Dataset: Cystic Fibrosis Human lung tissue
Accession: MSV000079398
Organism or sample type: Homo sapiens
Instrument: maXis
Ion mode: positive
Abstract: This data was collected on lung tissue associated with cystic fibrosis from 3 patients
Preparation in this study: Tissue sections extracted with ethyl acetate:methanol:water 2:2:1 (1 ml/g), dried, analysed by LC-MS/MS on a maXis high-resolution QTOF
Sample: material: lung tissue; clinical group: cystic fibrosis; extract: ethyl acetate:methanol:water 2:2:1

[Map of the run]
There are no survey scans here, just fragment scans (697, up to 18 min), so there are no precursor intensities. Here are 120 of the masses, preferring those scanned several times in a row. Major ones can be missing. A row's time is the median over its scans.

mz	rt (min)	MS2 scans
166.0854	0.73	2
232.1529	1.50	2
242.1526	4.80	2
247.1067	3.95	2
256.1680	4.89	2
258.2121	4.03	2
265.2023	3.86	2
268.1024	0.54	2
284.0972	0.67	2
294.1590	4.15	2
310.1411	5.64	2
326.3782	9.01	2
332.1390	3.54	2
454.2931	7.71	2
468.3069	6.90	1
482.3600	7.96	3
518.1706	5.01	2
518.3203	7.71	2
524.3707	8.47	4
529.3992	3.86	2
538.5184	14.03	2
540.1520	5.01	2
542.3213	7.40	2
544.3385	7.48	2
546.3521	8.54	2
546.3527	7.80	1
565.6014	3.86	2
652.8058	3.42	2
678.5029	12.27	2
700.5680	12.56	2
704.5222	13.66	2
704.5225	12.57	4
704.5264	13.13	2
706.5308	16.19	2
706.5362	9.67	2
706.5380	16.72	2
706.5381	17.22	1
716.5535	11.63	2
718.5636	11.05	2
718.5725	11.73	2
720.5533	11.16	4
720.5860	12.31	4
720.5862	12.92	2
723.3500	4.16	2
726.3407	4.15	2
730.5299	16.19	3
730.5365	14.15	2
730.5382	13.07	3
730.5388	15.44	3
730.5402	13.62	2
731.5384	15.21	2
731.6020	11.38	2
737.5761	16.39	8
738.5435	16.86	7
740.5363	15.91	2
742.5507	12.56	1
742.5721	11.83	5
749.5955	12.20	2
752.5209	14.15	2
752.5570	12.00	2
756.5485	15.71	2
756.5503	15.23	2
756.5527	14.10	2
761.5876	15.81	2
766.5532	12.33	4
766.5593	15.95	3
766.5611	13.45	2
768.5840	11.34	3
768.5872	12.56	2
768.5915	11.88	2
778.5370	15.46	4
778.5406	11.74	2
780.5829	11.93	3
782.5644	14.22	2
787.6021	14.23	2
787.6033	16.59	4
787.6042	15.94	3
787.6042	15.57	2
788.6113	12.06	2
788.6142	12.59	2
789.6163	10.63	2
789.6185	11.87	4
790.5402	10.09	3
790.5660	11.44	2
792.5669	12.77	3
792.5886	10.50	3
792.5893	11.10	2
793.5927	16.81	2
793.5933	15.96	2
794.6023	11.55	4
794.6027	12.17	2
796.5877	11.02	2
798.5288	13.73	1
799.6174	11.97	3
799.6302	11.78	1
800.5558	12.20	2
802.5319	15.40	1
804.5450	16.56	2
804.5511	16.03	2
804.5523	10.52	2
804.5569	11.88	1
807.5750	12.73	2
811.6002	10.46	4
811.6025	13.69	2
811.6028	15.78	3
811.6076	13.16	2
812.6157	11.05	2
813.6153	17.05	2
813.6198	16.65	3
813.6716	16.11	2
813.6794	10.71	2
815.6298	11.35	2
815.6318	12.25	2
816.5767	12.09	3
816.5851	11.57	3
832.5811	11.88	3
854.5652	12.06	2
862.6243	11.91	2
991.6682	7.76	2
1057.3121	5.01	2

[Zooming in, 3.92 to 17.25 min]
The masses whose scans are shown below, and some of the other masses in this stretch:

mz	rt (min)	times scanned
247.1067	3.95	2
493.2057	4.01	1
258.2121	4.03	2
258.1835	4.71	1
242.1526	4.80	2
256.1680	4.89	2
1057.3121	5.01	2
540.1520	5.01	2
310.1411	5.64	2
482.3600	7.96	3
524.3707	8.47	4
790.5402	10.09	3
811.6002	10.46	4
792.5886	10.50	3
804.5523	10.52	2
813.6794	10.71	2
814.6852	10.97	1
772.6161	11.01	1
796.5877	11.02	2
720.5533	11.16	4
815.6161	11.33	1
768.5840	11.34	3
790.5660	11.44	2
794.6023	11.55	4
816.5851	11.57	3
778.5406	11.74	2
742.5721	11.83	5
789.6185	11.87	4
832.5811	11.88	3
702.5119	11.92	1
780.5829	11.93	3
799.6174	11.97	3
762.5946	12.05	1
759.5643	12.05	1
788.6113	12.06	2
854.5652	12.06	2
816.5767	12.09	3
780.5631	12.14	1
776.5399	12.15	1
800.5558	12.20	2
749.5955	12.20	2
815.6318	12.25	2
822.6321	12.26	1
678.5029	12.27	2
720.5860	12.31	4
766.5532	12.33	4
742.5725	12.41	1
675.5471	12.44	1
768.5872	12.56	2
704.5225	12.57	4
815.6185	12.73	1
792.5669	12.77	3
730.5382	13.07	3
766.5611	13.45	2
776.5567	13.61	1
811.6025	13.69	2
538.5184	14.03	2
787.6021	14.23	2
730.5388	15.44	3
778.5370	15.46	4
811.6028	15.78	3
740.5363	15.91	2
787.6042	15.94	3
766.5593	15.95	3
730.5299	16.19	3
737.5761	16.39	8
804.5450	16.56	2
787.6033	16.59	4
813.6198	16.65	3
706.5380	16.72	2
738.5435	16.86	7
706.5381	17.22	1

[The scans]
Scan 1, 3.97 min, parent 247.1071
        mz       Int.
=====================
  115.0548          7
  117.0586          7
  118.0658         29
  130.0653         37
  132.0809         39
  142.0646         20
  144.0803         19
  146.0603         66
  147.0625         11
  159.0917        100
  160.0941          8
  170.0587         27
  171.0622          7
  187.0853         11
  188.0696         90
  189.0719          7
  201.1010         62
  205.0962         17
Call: [M+H]+ of N-Acetyltryptophan (C13H14N2O3); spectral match. CC(=O)NC(Cc1c[nH]c2ccccc12)C(=O)O. (Carboxylic acids and derivatives).
Peak assignments:
205.0962 C11H13N2O2+ (loss of C2H2O)
201.1010 C12H13N2O+ (loss of CH2O2)
188.0696 C11H10NO2+ (*C(Cc1c[nH]c2ccccc12)C(=O)O)
187.0853 C11H11N2O+ (loss of C2H4O2)
170.0587 C11H8NO+ (loss of C2H7NO2)
159.0917 C10H11N2+ tryptophan immonium
146.0603 C9H8NO+
144.0803 C10H10N+
142.0646 C10H8N+
132.0809 C9H10N+ (*Cc1c[nH]c2ccccc12)
130.0653 C9H8N+ indolylmethyl (quinolinium)
118.0658 C8H8N+ (*c1c[nH]c2ccccc12)
115.0548 C9H7+

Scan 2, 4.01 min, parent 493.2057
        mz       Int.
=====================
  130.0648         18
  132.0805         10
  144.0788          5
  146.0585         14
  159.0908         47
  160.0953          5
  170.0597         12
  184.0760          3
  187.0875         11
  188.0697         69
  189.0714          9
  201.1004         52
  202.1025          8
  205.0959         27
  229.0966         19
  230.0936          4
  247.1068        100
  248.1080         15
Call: Comes out with scan 1, and the two masses fit one molecule, C13H14N2O3, as [M+H]+ there and [2M+H]+ here. That would make the ion C26H29N4O6+.
Peak assignments:
247.1068 C13H15N2O3+
229.0966 C13H13N2O2+
205.0959 C11H13N2O2+
201.1004 C12H13N2O+
188.0697 C11H10NO2+
187.0875 C11H11N2O+
170.0597 C11H8NO+
159.0908 C10H11N2+
146.0585 C9H8NO+
144.0788 C10H10N+
132.0805 C9H10N+
130.0648 C9H8N+

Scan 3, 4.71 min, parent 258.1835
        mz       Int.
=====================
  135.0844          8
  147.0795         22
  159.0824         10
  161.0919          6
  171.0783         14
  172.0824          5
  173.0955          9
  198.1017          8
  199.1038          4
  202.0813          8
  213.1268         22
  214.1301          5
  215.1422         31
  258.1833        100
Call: Ion formula C17H24NO+; adduct and structure open. (p = 1.00). Likely class: Morphinans.
Peak assignments:
258.1833 precursor
215.1422 C15H19O+ (loss of C2H5N)
213.1268 C15H17O+ (loss of C2H7N)
173.0955 C12H13O+ (loss of C5H11N)
171.0783 C12H11O+ (loss of C5H13N)
147.0795 C10H11O+

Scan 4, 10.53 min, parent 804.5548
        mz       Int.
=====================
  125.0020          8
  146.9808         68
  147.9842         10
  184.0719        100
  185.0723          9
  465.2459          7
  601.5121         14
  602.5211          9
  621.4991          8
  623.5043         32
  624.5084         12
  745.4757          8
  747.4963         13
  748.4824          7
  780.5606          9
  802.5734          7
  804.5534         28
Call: Probably PC 38:7, C46H78NO8P, as [M+H]+. A better scan would help confirm this. (p = 0.81).
Peak assignments:
804.5534 precursor
748.4824 C42H71NO8P+ (loss of C4H8)
747.4963 C43H72O8P+ (loss of C3H7N)
745.4757 C43H70O8P+ (loss of C3H9N)

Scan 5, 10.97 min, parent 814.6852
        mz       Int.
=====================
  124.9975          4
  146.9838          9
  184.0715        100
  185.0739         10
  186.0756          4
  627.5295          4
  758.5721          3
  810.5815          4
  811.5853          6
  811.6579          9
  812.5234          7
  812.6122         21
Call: Best ion formula, uncertain: C47H94N2O6P+. The selected precursor is its M+1 isotope peak. (p = 0.51)

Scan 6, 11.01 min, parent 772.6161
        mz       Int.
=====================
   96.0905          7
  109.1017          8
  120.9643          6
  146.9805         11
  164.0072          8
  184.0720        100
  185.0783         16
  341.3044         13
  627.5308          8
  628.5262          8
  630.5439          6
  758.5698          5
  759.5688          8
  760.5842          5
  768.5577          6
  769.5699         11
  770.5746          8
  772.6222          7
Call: [M+H]+ of PC O-36:2, C44H86NO7P. (p = 1.00).
Peak assignments:
772.6222 precursor
341.3044 C21H41O3+
109.1017 C8H13+

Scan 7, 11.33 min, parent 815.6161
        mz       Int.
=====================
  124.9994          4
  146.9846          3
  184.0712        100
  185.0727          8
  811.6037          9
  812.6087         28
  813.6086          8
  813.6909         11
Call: Best ion formula, uncertain: C45H88N2O8P+.

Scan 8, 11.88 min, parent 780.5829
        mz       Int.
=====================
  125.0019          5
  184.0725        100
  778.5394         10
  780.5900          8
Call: Best ion formula, uncertain: C45H83NO7P+. A better scan would help confirm this. (p = 0.59)

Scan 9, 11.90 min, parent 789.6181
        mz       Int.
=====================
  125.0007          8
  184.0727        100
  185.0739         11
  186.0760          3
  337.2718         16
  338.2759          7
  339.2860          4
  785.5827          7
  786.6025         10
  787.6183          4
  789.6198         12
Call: Probably PC 36:1, C44H86NO8P, as [M+H]+. The selected precursor is its M+1 isotope peak. (p = 0.71)

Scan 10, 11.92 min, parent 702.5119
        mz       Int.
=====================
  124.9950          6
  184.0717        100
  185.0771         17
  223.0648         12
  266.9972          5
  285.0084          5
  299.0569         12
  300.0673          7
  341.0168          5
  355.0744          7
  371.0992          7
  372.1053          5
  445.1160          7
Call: Probably PC 30:2, C38H72NO8P, as [M+H]+. A better scan would help confirm this. (p = 0.73)

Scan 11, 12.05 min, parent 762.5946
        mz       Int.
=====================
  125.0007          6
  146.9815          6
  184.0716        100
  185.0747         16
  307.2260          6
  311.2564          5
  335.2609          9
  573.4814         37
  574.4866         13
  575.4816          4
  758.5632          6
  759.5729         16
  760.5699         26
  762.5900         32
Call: Likely formula C42H84NO8P ([M+H]+, ion C42H85NO8P+). (p = 0.87). Likely class: Glycerophospholipids.
Peak assignments:
762.5900 precursor
311.2564 C19H35O3+
307.2260 C19H31O3+

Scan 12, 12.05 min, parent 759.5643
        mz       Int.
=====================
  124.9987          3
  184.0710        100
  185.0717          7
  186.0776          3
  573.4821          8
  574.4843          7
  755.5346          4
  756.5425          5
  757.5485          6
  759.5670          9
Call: Probably PC 34:2, C42H80NO8P, as [M+H]+. The selected precursor is its M+1 isotope peak. (p = 0.77)

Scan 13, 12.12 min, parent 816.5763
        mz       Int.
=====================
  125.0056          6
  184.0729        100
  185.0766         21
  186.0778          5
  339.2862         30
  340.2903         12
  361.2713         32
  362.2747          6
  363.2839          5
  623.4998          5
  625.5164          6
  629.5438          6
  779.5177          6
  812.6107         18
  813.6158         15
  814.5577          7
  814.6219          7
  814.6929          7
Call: Best ion formula, uncertain: C44H83NO10P+. A better scan would help confirm this. (p = 0.78).
Peak assignments:
361.2713 C23H37O3+
339.2862 C21H39O3+

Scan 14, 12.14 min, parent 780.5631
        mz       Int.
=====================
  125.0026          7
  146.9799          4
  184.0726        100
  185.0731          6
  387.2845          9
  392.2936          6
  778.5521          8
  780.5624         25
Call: Probably SM 38:7;O3, C43H75N2O7P, as [M+NH4]+. A better scan would help confirm this. (p = 0.70)

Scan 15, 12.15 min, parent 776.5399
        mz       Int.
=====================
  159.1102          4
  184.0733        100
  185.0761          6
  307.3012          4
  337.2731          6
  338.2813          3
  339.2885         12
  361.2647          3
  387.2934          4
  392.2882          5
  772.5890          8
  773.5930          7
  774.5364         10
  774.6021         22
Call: Likely formula C41H78NO10P ([M+H]+, ion C41H79NO10P+). (p = 0.73). Likely class: Glycerophospholipids.
Peak assignments:
392.2882 C20H43NO4P+
339.2885 C21H39O3+
337.2731 C21H37O3+
307.3012 C21H39O+

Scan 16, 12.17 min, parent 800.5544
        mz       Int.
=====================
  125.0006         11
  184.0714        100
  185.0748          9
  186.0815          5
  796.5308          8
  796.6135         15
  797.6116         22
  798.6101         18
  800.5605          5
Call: Best ion formula, uncertain: C45H80NNaO7P+. This ion alone may not settle the call. (p = 0.76)

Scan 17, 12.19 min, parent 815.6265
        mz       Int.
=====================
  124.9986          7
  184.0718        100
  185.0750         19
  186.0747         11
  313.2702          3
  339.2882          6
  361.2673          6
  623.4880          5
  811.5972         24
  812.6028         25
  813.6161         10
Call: Best ion formula, uncertain: C45H88N2O8P+.

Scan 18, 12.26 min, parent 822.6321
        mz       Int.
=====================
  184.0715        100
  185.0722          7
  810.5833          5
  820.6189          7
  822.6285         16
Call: Likely formula C48H88NO7P ([M+H]+, ion C48H89NO7P+). (p = 0.78)

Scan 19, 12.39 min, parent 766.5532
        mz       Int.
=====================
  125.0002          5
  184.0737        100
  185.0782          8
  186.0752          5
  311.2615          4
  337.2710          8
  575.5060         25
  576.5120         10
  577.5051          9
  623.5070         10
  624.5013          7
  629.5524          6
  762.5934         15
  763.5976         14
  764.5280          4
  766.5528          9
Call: Likely formula C40H80NO10P ([M+H]+, ion C40H81NO10P+). (p = 0.74). Likely class: Glycerophospholipids. A better scan would help confirm this.
Peak assignments:
766.5528 precursor
575.5060 C37H67O4+
337.2710 C21H37O3+
186.0752 C8H12NO4+

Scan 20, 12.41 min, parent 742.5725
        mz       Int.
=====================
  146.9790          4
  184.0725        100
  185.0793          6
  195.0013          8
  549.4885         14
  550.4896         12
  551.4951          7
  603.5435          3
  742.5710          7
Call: Ion formula C40H82NNaO7P+; adduct and structure open. (p = 0.97). Likely class: Glycerophospholipids. This ion alone may not settle the call.
Peak assignments:
742.5710 precursor
550.4896 C31H69NO4P+
195.0013 C3H9NaO6P+

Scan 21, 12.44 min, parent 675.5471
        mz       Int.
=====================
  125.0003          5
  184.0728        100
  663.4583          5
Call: [M+H]+ of SM 32:1;O2, C37H75N2O6P. (p = 0.90)

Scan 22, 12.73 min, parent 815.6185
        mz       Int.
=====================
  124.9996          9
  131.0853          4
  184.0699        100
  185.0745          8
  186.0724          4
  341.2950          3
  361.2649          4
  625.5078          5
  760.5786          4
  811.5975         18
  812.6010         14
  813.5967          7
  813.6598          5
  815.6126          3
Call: Best ion formula, uncertain: C45H88N2O8P+. A better scan would help confirm this.

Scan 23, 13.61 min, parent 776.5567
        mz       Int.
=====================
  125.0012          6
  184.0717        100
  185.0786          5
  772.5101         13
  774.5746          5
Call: Best ion formula, uncertain: C45H79NO7P+. (p = 0.84) Likely class: Glycerophospholipids.

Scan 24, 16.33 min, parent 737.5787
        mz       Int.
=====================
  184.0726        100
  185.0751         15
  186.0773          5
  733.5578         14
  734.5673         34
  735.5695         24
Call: Best ion formula, uncertain: C39H82N2O8P+. This ion alone may not settle the call. (p = 0.64)

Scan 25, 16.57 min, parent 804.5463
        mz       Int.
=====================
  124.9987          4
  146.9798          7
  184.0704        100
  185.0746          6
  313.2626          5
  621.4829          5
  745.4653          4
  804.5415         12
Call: Ion formula C46H79NO8P+; adduct and structure open. (p = 0.94) Likely class: Glycerophospholipids.

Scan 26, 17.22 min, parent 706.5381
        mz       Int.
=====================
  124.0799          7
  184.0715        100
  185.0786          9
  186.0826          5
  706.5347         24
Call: Best ion formula, uncertain: C38H77NO8P+. (p = 0.56) Likely class: Glycerophospholipids.

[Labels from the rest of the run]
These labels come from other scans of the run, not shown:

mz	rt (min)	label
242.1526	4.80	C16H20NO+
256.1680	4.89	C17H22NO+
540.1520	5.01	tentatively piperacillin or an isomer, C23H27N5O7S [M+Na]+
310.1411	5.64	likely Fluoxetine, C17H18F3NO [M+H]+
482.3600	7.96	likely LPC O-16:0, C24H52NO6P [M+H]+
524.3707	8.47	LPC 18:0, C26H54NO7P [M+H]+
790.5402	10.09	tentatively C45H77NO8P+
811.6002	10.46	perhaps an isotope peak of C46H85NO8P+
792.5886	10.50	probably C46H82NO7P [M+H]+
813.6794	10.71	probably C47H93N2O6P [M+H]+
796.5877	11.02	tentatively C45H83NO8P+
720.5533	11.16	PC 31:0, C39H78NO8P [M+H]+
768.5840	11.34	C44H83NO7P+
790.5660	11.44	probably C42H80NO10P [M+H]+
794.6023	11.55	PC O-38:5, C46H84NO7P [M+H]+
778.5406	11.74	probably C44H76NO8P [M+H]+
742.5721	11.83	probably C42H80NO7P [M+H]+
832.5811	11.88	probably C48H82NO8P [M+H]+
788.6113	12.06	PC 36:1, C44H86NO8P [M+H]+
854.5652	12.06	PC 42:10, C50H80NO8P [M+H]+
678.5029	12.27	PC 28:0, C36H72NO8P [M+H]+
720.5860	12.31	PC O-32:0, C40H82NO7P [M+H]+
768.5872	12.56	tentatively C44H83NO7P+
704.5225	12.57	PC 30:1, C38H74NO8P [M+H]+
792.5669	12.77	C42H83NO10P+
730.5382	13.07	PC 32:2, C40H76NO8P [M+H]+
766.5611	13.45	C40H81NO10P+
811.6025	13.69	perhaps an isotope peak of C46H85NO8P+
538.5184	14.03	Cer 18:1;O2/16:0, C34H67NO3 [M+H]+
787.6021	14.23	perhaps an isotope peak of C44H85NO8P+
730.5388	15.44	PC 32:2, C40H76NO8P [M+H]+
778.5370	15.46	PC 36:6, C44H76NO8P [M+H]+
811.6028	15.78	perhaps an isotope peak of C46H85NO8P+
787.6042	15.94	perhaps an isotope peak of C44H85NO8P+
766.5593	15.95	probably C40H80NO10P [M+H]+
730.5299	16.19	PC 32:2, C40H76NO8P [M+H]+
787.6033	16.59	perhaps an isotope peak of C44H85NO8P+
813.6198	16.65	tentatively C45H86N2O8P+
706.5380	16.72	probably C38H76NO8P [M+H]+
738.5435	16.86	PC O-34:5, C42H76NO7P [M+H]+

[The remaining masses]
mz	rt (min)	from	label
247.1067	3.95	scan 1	putatively N-Acetyltryptophan, C13H14N2O3 [M+H]+
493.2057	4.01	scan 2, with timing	probably [2M+H]+ of the molecule that gives 247.1067 (putatively N-Acetyltryptophan)
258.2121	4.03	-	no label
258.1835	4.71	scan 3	C17H24NO+
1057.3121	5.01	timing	probably [2M+Na]+ of the molecule that gives 540.1520 (tentatively piperacillin or an isomer)
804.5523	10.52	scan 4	likely PC 38:7, C46H78NO8P [M+H]+
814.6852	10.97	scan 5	perhaps an isotope peak of C47H94N2O6P+
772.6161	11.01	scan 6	PC O-36:2, C44H86NO7P [M+H]+
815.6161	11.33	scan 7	tentatively C45H88N2O8P+
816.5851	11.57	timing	probably [M+Na]+ of the molecule that gives 794.6023 (PC O-38:5)
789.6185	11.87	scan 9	perhaps an isotope peak of C44H87NO8P+
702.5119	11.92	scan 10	likely PC 30:2, C38H72NO8P [M+H]+
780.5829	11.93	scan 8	tentatively C45H83NO7P+
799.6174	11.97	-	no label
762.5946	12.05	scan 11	probably C42H84NO8P [M+H]+
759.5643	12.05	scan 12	perhaps an isotope peak of C42H81NO8P+
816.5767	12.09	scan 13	tentatively C44H83NO10P+
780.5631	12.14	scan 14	likely SM 38:7;O3, C43H75N2O7P [M+NH4]+
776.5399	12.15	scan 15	probably C41H78NO10P [M+H]+
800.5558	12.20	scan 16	tentatively C45H80NNaO7P+
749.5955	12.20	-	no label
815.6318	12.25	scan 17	tentatively C45H88N2O8P+
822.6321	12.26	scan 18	probably C48H88NO7P [M+H]+
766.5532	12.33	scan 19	probably C40H80NO10P [M+H]+
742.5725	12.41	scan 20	probably C40H82NNaO7P+
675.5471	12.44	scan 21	SM 32:1;O2, C37H75N2O6P [M+H]+
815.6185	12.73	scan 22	tentatively C45H88N2O8P+
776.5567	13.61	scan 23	tentatively C45H79NO7P+
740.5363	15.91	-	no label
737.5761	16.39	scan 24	tentatively C39H82N2O8P+
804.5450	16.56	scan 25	C46H79NO8P+
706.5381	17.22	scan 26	tentatively C38H77NO8P+

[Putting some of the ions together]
- At 3.95 min, 2 masses probably come from one molecule, putatively N-Acetyltryptophan (C13H14N2O3): 247.1067 [M+H]+ and 493.2057 [2M+H]+.
- At 5.01 min, 2 masses probably come from one molecule, tentatively piperacillin or an isomer (C23H27N5O7S): 540.1520 [M+Na]+ and 1057.3121 [2M+Na]+.
- At 11.55 min, 2 masses probably come from one molecule, PC O-38:5 (C46H84NO7P): 794.6023 [M+H]+ and 816.5851 [M+Na]+.